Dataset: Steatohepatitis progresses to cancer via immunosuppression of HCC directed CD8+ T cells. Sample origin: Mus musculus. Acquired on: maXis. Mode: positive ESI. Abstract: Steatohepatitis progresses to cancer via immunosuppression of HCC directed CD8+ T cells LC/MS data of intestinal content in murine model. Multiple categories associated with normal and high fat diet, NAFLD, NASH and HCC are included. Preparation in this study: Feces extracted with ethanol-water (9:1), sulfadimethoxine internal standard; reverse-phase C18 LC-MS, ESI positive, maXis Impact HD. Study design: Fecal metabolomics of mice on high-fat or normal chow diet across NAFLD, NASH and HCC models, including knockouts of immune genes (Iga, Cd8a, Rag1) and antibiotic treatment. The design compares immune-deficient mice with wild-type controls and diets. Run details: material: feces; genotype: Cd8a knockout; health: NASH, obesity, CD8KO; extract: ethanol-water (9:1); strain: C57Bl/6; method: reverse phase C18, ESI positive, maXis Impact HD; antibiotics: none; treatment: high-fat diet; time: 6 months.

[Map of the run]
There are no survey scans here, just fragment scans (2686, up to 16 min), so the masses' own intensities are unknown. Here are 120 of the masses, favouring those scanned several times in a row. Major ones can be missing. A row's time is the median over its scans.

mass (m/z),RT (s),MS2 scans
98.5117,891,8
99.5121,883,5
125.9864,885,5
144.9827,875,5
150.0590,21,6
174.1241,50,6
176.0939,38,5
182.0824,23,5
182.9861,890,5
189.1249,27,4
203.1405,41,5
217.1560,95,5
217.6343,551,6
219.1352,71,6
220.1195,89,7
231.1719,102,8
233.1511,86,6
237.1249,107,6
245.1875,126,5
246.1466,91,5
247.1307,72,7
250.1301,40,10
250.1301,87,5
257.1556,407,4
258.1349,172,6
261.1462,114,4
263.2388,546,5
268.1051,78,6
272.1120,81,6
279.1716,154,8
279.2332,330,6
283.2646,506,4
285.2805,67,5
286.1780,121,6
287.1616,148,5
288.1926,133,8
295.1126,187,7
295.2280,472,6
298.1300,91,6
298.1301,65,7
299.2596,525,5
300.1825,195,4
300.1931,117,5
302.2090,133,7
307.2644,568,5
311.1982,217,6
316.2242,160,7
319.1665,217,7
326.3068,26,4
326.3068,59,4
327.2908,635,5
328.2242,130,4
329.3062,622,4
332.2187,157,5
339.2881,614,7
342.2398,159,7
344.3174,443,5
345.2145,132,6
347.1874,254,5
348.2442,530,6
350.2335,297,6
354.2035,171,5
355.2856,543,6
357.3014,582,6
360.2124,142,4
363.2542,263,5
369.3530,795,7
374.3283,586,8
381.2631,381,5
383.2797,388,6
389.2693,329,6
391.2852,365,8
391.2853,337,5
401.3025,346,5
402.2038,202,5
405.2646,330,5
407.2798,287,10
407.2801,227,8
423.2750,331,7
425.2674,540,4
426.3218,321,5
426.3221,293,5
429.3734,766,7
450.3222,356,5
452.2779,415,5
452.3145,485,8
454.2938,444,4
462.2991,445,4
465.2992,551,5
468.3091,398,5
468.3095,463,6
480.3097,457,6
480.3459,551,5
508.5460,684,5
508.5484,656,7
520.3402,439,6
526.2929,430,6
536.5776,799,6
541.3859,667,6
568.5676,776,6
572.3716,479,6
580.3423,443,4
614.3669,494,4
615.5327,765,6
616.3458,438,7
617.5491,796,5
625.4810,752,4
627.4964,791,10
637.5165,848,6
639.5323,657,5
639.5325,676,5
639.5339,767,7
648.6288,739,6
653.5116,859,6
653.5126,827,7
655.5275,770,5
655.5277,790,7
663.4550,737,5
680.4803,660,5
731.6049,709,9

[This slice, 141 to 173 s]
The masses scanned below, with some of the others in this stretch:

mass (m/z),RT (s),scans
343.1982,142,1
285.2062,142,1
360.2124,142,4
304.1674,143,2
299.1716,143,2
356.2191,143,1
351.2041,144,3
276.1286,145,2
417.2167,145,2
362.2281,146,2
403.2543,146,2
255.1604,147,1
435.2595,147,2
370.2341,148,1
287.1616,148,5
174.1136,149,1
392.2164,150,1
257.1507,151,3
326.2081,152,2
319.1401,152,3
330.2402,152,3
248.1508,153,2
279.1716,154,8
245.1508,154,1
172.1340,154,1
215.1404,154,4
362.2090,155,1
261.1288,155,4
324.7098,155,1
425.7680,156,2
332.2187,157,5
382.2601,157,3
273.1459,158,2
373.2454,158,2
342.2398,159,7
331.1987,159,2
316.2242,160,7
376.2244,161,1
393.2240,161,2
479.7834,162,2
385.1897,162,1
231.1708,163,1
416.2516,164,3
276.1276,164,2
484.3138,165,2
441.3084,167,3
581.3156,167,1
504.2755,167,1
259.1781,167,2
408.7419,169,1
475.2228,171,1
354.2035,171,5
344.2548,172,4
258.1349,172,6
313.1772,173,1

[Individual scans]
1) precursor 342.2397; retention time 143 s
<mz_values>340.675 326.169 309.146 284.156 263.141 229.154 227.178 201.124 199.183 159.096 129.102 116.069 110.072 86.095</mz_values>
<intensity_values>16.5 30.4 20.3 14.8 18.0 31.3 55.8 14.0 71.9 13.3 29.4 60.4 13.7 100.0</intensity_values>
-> Ion formula probably C17H32N3O4+.
Candidates for C17H31N3O4 [M+H]+, with the chance of each:
  Ile-Ile-Pro, CCC(C)C(N)C(=O)NC(C(=O)N1CCCC1C(=O)O)C(C)CC (0.21)
  Ile-Leu-Pro, CCC(C)C(N)C(=O)NC(CC(C)C)C(=O)N1CCCC1C(=O)O (0.13)
  Leu-Ile-Pro, CCC(C)C(NC(=O)C(N)CC(C)C)C(=O)N1CCCC1C(=O)O (0.12)
  Leu-Leu-Pro, CC(C)CC(N)C(=O)NC(CC(C)C)C(=O)N1CCCC1C(=O)O (0.08)
  something else (0.46)
Peak assignments:
  229.154: C11H21N2O3+
  201.124: C9H17N2O3+
  199.183: C11H23N2O+
  129.102: C6H13N2O+
  110.072: C5H8N3+
  86.095: C5H12N+

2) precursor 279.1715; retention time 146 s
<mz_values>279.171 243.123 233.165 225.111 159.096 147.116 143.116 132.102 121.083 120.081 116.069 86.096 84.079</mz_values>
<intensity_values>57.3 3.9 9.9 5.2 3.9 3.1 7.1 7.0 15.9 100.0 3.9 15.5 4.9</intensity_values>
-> Tentatively Phenylalanylisoleucine, CCC(C)C(NC(=O)C(N)Cc1ccccc1)C(=O)O or a related isomer (C15H22N2O3, [M+H]+). Likely class: Carboxylic acids and derivatives. This scan alone may not settle the call.
Candidates for C15H22N2O3 [M+H]+, with the chance of each:
  Phenylalanylisoleucine, CCC(C)C(NC(=O)C(N)Cc1ccccc1)C(=O)O (0.09)
  CC(C)(C)C(NC(=O)C(N)Cc1ccccc1)C(=O)O (0.04)
  something else (0.87)
Peak assignments:
  279.171: C15H23N2O3+ (precursor)
  233.165: C14H21N2O+ loss of CH2O2
  132.102: C6H14NO2+
  120.081: C8H10N+
  86.096: C5H12N+

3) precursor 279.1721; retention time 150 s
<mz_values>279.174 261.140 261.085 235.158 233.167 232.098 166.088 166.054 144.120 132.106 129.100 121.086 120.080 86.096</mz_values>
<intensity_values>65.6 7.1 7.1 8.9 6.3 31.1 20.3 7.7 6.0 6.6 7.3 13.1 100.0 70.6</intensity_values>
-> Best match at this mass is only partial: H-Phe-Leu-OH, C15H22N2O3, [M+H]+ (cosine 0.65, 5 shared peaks). Candidate ion formulas, none certain: C15H23N2O3+ 0.76. Top candidate: [M+H]+ of C15H22N2O3. If C15H23N2O3+: peaks explained: 233.167 C14H21N2O+, 166.088 C9H12NO2+, 120.080 C8H10N+, 86.096 C5H12N+.

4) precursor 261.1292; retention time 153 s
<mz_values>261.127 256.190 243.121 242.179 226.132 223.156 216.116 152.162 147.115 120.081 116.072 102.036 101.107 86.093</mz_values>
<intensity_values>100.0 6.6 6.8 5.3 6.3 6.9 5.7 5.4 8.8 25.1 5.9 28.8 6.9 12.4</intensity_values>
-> Ion formula probably C11H21N2O3S+. This scan alone may not settle the call.

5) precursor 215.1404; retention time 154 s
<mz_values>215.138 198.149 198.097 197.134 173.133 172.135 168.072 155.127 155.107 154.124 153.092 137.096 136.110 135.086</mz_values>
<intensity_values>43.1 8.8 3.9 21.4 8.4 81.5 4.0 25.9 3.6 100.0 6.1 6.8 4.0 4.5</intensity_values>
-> C10H19N2O3+; most likely C10H18N2O3 as [M+H]+. No structure assigned. This scan alone may not settle the call.
Candidates for C10H18N2O3 [M+H]+, with the chance of each:
  Dethiobiotin, CC1NC(=O)NC1CCCCCC(=O)O (0.23)
  something else (0.77)
Peak assignments:
  215.138: C10H19N2O3+ (precursor)
  172.135: C9H18NO2+ loss of HNCO
  154.124: C9H16NO+ loss of CH3NO2
  153.092: C9H13O2+ loss of CH6N2O
  137.096: C9H13O+ loss of CH6N2O2

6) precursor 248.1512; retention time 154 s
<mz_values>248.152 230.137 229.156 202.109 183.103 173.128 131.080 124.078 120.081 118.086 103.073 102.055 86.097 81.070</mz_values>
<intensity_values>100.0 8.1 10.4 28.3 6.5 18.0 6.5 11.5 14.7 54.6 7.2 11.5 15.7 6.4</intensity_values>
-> Tentatively CCOC(=O)CCNC(=O)C(O)C(C)(C)CO (C11H21NO5, [M+H]+). Likely class: Carboxylic acids and derivatives. This scan alone may not settle the call.
Candidates for C11H21NO5 [M+H]+, with the chance of each:
  CCOC(=O)CCNC(=O)C(O)C(C)(C)CO (0.67)
  something else (0.33)
Peak assignments:
  248.152: C11H22NO5+ (precursor)
  202.109: C9H16NO4+ loss of C2H6O
  183.103: C10H15O3+
  120.081: C8H10N+
  118.086: C5H12NO2+
  102.055: C4H8NO2+
  86.097: C5H12N+
  81.070: C6H9+

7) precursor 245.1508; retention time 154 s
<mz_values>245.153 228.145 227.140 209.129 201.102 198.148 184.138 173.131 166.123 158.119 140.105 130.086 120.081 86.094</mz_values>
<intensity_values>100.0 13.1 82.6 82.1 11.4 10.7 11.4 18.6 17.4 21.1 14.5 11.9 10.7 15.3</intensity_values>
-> Candidate ion formulas, none certain: C11H21N2O4+ 0.75. Top candidate: [M+H]+ of C11H20N2O4. If C11H21N2O4+: fragment formulas: 227.140 C11H19N2O3+, 209.129 C11H17N2O2+, 166.123 C10H16NO+, 158.119 C8H16NO2+, 130.086 C6H12NO2+, 120.081 C8H10N+. Precursor loses H2O to 227.140, 2 H2O to 209.129.

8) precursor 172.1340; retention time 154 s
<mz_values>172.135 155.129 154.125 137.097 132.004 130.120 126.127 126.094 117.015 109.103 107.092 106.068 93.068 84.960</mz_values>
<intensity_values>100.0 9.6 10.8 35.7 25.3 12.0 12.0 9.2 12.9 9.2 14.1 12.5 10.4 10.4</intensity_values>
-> The ion is C9H18NO2+. May be an in-source fragment.

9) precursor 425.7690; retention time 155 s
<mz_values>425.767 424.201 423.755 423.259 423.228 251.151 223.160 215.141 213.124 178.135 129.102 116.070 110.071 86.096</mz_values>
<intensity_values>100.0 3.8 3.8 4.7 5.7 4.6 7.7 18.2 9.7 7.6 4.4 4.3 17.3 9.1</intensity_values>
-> Low-mass fragments fit 116.070 C5H10NO2+, 86.096 C5H12N+. Commonly read as 86.096 (leucine or isoleucine immonium), though other structures fit.

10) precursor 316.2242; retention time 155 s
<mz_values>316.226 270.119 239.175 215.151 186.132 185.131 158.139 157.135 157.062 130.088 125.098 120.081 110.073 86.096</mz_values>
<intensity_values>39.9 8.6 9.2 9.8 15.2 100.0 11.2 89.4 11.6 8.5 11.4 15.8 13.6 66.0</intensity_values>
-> Ion formula probably C15H30N3O4+. This scan alone may not settle the call.
Candidates for C15H29N3O4 [M+H]+, with the chance of each:
  Leu-Ala-Leu, CC(C)CC(N)C(=O)NC(C)C(=O)NC(CC(C)C)C(=O)O (0.11)
  Ala-Ile-Ile, CCC(C)C(NC(=O)C(NC(=O)C(C)N)C(C)CC)C(=O)O (0.03)
  Ile-Ala-Ile, CCC(C)C(N)C(=O)NC(C)C(=O)NC(C(=O)O)C(C)CC (0.03)
  something else (0.83)
Peak assignments:
  316.226: C15H30N3O4+ (precursor)
  239.175: C13H23N2O2+ loss of C2H7NO2
  157.135: C8H17N2O+
  157.062: C6H9N2O3+
  125.098: C8H13O+
  120.081: C8H10N+
  86.096: C5H12N+

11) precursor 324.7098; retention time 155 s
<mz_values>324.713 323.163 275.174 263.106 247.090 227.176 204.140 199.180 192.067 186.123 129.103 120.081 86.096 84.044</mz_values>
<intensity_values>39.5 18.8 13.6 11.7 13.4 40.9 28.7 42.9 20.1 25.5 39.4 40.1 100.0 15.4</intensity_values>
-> Low-mass fragments fit 120.081 C8H10N+, 86.096 C5H12N+. Commonly read as 120.081 (phenylalanine immonium), 86.096 (leucine or isoleucine immonium), though other structures fit.

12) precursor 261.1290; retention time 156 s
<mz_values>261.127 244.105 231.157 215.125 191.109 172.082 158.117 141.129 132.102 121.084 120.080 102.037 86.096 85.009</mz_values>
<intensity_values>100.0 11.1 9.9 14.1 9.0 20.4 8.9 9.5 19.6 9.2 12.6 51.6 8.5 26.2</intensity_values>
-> C11H21N2O3S+; most likely C11H20N2O3S as [M+H]+. No structure assigned. Likely class: Carboxylic acids and derivatives. This scan alone may not settle the call.
Peak assignments:
  261.127: C11H21N2O3S+ (precursor)
  191.109: C9H19O2S+ loss of C2H2N2O
  158.117: C8H16NO2+
  141.129: C9H17O+
  132.102: C6H14NO2+
  120.080: C8H10N+
  102.037: C4H8NS+
  86.096: C5H12N+

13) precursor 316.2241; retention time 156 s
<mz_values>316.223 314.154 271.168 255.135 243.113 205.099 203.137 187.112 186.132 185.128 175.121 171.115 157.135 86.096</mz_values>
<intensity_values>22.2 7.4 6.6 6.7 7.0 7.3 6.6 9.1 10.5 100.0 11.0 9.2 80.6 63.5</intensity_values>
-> Ion formula probably C15H30N3O4+. This scan alone may not settle the call.
Candidates for C15H29N3O4 [M+H]+, with the chance of each:
  Leu-Ala-Leu, CC(C)CC(N)C(=O)NC(C)C(=O)NC(CC(C)C)C(=O)O (0.11)
  Ala-Ile-Ile, CCC(C)C(NC(=O)C(NC(=O)C(C)N)C(C)CC)C(=O)O (0.03)
  Ile-Ala-Ile, CCC(C)C(N)C(=O)NC(C)C(=O)NC(C(=O)O)C(C)CC (0.03)
  something else (0.83)
Peak assignments:
  316.223: C15H30N3O4+ (precursor)
  271.168: C13H23N2O4+ loss of C2H7N
  187.112: C13H15O+
  185.128: C9H17N2O2+
  171.115: C8H15N2O2+
  157.135: C8H17N2O+
  86.096: C5H12N+

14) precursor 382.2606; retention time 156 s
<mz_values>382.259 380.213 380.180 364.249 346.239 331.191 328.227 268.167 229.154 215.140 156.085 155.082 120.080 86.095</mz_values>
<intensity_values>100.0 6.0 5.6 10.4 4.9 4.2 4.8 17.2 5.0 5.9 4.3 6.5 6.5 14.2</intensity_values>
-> Ion formula probably C21H36NO5+.

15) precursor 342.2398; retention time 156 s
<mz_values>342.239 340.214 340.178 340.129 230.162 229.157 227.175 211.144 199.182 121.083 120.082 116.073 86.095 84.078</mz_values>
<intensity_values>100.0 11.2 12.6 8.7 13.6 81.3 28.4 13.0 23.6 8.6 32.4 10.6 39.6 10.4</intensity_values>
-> C17H32N3O4+; most likely C17H31N3O4 as [M+H]+. No structure assigned. This scan alone may not settle the call.
Candidates for C17H31N3O4 [M+H]+, with the chance of each:
  Ile-Ile-Pro, CCC(C)C(N)C(=O)NC(C(=O)N1CCCC1C(=O)O)C(C)CC (0.13)
  diprotin A, CCC(C)C(N)C(=O)N1CCCC1C(=O)NC(C(=O)O)C(C)CC (0.09)
  Leu-Ile-Pro, CCC(C)C(NC(=O)C(N)CC(C)C)C(=O)N1CCCC1C(=O)O (0.07)
  Ile-Leu-Pro, CCC(C)C(N)C(=O)NC(CC(C)C)C(=O)N1CCCC1C(=O)O (0.05)
  Leu-Leu-Pro, CC(C)CC(N)C(=O)NC(CC(C)C)C(=O)N1CCCC1C(=O)O (0.05)
  something else (0.61)
Peak assignments:
  342.239: C17H32N3O4+ (precursor)
  227.175: C12H23N2O2+
  211.144: C11H19N2O2+
  199.182: C11H23N2O+
  120.082: C8H10N+

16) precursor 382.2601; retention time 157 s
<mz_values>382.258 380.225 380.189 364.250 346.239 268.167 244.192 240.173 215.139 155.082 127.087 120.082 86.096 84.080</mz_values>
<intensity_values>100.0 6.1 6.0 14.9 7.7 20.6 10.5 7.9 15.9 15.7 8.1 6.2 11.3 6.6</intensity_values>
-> Ion formula probably C21H36NO5+.

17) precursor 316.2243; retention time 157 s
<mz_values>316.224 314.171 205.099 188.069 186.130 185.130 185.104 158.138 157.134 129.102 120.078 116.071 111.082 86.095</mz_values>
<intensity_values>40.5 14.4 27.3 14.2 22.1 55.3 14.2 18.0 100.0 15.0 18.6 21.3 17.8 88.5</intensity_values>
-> Ion formula probably C15H30N3O4+. This scan alone may not settle the call.
Candidates for C15H29N3O4 [M+H]+, with the chance of each:
  Leu-Ala-Leu, CC(C)CC(N)C(=O)NC(C)C(=O)NC(CC(C)C)C(=O)O (0.11)
  Ala-Ile-Ile, CCC(C)C(NC(=O)C(NC(=O)C(C)N)C(C)CC)C(=O)O (0.03)
  Ile-Ala-Ile, CCC(C)C(N)C(=O)NC(C)C(=O)NC(C(=O)O)C(C)CC (0.03)
  something else (0.83)
Peak assignments:
  316.224: C15H30N3O4+ (precursor)
  186.130: C13H16N+
  185.130: C9H17N2O2+
  157.134: C8H17N2O+
  129.102: C6H13N2O+
  120.078: C3H10N3O2+
  116.071: C5H10NO2+

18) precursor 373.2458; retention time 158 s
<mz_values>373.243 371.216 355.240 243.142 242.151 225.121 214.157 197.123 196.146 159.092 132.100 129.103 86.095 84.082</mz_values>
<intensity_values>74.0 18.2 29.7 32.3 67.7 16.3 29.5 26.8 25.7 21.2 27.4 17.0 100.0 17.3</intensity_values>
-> Ion formula probably C17H33N4O5+. This scan alone may not settle the call.
Peak assignments:
  373.243: C17H33N4O5+ (precursor)
  242.151: C11H20N3O3+
  225.121: C6H17N4O5+
  197.123: C5H17N4O4+
  159.092: C10H11N2+
  129.103: C6H13N2O+
  86.095: C5H12N+
  84.082: C5H10N+

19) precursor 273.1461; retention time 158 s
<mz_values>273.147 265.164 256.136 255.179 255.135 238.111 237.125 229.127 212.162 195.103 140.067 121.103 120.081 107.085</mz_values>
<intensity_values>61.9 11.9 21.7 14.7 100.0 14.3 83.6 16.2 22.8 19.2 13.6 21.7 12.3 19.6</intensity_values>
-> Candidate ion formulas, none certain: C12H21N2O5+ 0.35. Precursor loses H2O to 255.135, 2 H2O to 237.125. Low-mass fragments fit 121.103 C9H13+.

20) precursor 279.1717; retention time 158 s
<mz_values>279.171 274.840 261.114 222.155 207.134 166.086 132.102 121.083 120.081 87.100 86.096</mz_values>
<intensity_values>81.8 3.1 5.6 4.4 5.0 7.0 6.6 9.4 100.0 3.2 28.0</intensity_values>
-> C15H23N2O3+; most likely C15H22N2O3 as [M+H]+. No structure assigned. Likely class: Carboxylic acids and derivatives. This scan alone may not settle the call.
Peak assignments:
  279.171: C15H23N2O3+ (precursor)
  166.086: C9H12NO2+
  132.102: C6H14NO2+
  120.081: C8H10N+
  86.096: C5H12N+

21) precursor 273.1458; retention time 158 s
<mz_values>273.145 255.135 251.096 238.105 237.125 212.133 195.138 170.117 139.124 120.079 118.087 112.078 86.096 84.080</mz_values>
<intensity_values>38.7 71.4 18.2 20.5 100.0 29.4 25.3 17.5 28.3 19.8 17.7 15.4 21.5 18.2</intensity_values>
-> Candidate ion formulas, none certain: C12H21N2O5+ 0.86. Top candidate: [M+H]+ of C12H20N2O5. If C12H21N2O5+: peaks explained: 255.135 C12H19N2O4+, 237.125 C12H17N2O3+, 170.117 C9H16NO2+, 139.124 C8H15N2+, 118.087 C5H12NO2+, 86.096 C5H12N+, 84.080 C5H10N+. Precursor loses H2O to 255.135, 2 H2O to 237.125.

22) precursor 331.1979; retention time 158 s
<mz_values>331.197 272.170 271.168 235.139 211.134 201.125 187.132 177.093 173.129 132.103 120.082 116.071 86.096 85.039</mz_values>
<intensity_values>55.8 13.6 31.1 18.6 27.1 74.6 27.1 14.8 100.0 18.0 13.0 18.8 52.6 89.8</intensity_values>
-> Candidate ion formulas, none certain: C14H27N4O5+ 0.15. Low-mass fragments fit 120.082 C8H10N+, 116.071 C5H10NO2+, 86.096 C5H12N+, 85.039 C3H5N2O+. Commonly read as 86.096 (leucine or isoleucine immonium), though other structures fit.

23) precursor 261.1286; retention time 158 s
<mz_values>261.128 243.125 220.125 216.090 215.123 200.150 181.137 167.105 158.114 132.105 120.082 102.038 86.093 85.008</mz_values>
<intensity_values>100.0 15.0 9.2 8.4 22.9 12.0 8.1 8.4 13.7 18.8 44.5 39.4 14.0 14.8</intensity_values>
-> Ion formula probably C11H21N2O3S+. This scan alone may not settle the call.

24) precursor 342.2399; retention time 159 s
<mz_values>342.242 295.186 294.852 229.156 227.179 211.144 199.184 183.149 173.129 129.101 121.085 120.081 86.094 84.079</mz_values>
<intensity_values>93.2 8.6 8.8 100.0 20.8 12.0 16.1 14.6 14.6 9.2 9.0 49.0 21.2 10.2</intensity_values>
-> C17H32N3O4+; most likely C17H31N3O4 as [M+H]+. No structure assigned. This scan alone may not settle the call.
Candidates for C17H31N3O4 [M+H]+, with the chance of each:
  diprotin A, CCC(C)C(N)C(=O)N1CCCC1C(=O)NC(C(=O)O)C(C)CC (0.29)
  Ile-Ile-Pro, CCC(C)C(N)C(=O)NC(C(=O)N1CCCC1C(=O)O)C(C)CC (0.06)
  Ile-Leu-Pro, CCC(C)C(N)C(=O)NC(CC(C)C)C(=O)N1CCCC1C(=O)O (0.05)
  Leu-Pro-Ile, CCC(C)C(NC(=O)C1CCCN1C(=O)C(N)CC(C)C)C(=O)O (0.04)
  Leu-Ile-Pro, CCC(C)C(NC(=O)C(N)CC(C)C)C(=O)N1CCCC1C(=O)O (0.04)
  something else (0.52)
Peak assignments:
  342.242: C17H32N3O4+ (precursor)
  229.156: C11H21N2O3+
  211.144: C11H19N2O2+
  183.149: C10H19N2O+
  173.129: C8H17N2O2+
  120.081: C8H10N+

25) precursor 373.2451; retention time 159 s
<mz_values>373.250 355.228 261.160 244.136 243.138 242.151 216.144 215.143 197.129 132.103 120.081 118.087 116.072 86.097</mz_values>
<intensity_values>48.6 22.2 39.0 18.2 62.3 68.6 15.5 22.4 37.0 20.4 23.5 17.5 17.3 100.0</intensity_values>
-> C17H33N4O5+; most likely C17H32N4O5 as [M+H]+. No structure assigned.
Peak assignments:
  261.160: C15H21N2O2+
  244.136: C15H18NO2+
  242.151: C11H20N3O3+
  215.143: C15H19O+
  197.129: C10H17N2O2+
  132.103: C6H14NO2+
  120.081: C8H10N+
  118.087: C5H12NO2+
  86.097: C5H12N+

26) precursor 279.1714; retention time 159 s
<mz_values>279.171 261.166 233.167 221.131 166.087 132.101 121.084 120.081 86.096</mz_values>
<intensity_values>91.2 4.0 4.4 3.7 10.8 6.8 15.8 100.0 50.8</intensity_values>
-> Tentatively H-Phe-Leu-OH, CC(C)CC(NC(=O)C(N)Cc1ccccc1)C(=O)O or a related isomer (C15H22N2O3, [M+H]+). Likely class: Carboxylic acids and derivatives.
Peak assignments:
  279.171: C15H23N2O3+ (precursor)
  233.167: C14H21N2O+ loss of CH2O2
  166.087: C9H12NO2+
  120.081: C8H10N+
  86.096: C5H12N+

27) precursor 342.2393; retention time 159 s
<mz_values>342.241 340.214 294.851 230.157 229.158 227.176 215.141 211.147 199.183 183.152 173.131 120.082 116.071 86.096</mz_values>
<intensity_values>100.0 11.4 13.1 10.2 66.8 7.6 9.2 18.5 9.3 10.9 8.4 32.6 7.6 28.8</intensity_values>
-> C17H32N3O4+; most likely C17H31N3O4 as [M+H]+. No structure assigned.
Peak assignments:
  342.241: C17H32N3O4+ (precursor)
  227.176: C12H23N2O2+
  215.141: C10H19N2O3+
  211.147: C16H19+
  173.131: C13H17+
  120.082: C8H10N+
  116.071: C5H10NO2+
  86.096: C5H12N+

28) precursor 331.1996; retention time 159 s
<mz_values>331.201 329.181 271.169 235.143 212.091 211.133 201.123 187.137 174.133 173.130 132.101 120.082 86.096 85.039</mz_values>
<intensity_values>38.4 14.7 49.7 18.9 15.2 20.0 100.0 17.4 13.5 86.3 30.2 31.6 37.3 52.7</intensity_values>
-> Ion formula probably C14H27N4O5+. The call may need more than this one scan.
Peak assignments:
  331.201: C14H27N4O5+ (precursor)
  235.143: C13H19N2O2+
  212.091: C10H14NO4+
  211.133: C12H19O3+
  201.123: C9H17N2O3+
  173.130: C8H17N2O2+
  132.101: C6H14NO2+
  120.082: C8H10N+
  86.096: C5H12N+
  85.039: C3H5N2O+

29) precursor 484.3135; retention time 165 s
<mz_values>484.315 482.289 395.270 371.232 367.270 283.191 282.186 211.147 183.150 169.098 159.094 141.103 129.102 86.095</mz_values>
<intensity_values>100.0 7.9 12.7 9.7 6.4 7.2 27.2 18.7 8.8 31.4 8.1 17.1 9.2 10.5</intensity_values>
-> C23H42N5O6+; most likely C23H41N5O6 as [M+H]+. No structure assigned. Likely class: Polypeptides.
Peak assignments:
  484.315: C23H42N5O6+ (precursor)
  367.270: C19H35N4O3+
  211.147: C16H19+
  183.150: C10H19N2O+
  169.098: C8H13N2O2+
  141.103: C7H13N2O+
  129.102: C6H13N2O+
  86.095: C5H12N+

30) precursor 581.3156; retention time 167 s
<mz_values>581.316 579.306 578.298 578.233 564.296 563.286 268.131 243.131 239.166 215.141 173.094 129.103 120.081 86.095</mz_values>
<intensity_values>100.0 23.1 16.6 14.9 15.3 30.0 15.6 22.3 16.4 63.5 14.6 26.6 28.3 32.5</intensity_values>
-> Low-mass fragments fit 120.081 C8H10N+, 86.095 C5H12N+. Commonly read as 120.081 (phenylalanine immonium), 86.095 (leucine or isoleucine immonium), though other structures fit.

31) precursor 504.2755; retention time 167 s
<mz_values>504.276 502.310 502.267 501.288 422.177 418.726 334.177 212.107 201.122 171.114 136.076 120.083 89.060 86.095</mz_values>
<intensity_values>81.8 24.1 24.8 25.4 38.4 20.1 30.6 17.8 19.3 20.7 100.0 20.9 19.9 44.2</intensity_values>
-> Low-mass fragments fit 89.060 C4H9O2+. Commonly read as 89.060 (polyethylene glycol unit), though other structures fit.

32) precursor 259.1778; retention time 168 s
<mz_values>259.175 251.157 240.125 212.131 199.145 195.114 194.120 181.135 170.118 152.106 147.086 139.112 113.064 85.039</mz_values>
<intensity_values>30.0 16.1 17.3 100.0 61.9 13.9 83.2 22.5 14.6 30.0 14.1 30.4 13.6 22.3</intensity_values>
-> Low-mass fragments fit 85.039 C3H5N2O+.

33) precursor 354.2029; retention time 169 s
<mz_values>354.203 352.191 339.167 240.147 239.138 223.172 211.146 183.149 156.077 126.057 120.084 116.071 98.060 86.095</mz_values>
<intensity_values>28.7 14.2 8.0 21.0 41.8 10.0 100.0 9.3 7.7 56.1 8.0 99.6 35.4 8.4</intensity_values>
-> C17H28N3O5+; most likely C17H27N3O5 as [M+H]+. No structure assigned. Likely class: Carboxylic acids and derivatives.
Candidates for C17H27N3O5 [M+H]+, with the chance of each:
  CCC(C)C(NC(=O)C1CCCN1C=O)C(=O)N1CCCC1C(=O)O (in silico) (0.12)
  CC(C)CC(NC(=O)C1CCCN1C=O)C(=O)N1CCCC1C(=O)O (in silico) (0.06)
  something else (0.82)
Peak assignments:
  354.203: C17H28N3O5+ (precursor)
  239.138: C12H19N2O3+
  211.146: C11H19N2O2+
  183.149: C10H19N2O+
  156.077: C6H10N3O2+
  116.071: C5H10NO2+
  98.060: C5H8NO+

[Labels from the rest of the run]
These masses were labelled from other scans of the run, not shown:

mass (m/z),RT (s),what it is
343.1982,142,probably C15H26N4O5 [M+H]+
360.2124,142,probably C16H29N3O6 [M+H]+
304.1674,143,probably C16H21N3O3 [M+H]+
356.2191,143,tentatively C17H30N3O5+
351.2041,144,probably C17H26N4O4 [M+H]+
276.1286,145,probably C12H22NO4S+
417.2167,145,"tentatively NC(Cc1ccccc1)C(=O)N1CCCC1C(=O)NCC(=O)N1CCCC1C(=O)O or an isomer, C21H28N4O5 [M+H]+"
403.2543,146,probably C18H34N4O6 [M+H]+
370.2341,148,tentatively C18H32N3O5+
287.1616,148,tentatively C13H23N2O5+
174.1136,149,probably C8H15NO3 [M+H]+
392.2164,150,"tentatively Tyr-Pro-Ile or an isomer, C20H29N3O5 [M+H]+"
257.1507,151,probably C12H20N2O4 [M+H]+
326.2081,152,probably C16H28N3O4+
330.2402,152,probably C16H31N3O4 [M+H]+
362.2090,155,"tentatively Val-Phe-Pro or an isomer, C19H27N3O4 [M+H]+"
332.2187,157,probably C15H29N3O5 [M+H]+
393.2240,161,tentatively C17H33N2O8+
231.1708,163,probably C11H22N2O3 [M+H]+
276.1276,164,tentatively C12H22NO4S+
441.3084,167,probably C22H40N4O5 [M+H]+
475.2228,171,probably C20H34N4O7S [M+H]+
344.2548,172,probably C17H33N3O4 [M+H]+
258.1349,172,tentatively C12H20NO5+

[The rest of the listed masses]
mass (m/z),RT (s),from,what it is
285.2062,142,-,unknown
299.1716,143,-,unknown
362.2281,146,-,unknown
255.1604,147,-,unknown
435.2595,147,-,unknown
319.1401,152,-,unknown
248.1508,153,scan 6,"tentatively CCOC(=O)CCNC(=O)C(O)C(C)(C)CO, C11H21NO5 [M+H]+"
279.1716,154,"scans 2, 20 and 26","tentatively Phenylalanylisoleucine or an isomer, C15H22N2O3 [M+H]+"
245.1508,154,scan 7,unknown
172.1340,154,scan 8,probably C9H18NO2+
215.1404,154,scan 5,probably C10H18N2O3 [M+H]+
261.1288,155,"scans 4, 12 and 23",probably C11H20N2O3S [M+H]+
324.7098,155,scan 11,unknown
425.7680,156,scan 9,unknown
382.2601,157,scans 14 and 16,tentatively C21H36NO5+
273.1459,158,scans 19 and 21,unknown
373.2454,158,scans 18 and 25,probably C17H32N4O5 [M+H]+
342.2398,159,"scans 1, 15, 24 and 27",probably C17H31N3O4 [M+H]+
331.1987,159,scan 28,tentatively C14H27N4O5+
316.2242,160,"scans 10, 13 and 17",tentatively C15H30N3O4+
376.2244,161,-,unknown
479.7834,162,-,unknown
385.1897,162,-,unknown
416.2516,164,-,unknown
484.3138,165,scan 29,probably C23H41N5O6 [M+H]+
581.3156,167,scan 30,unknown
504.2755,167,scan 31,unknown
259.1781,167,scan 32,unknown
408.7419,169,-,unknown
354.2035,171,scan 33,probably C17H27N3O5 [M+H]+
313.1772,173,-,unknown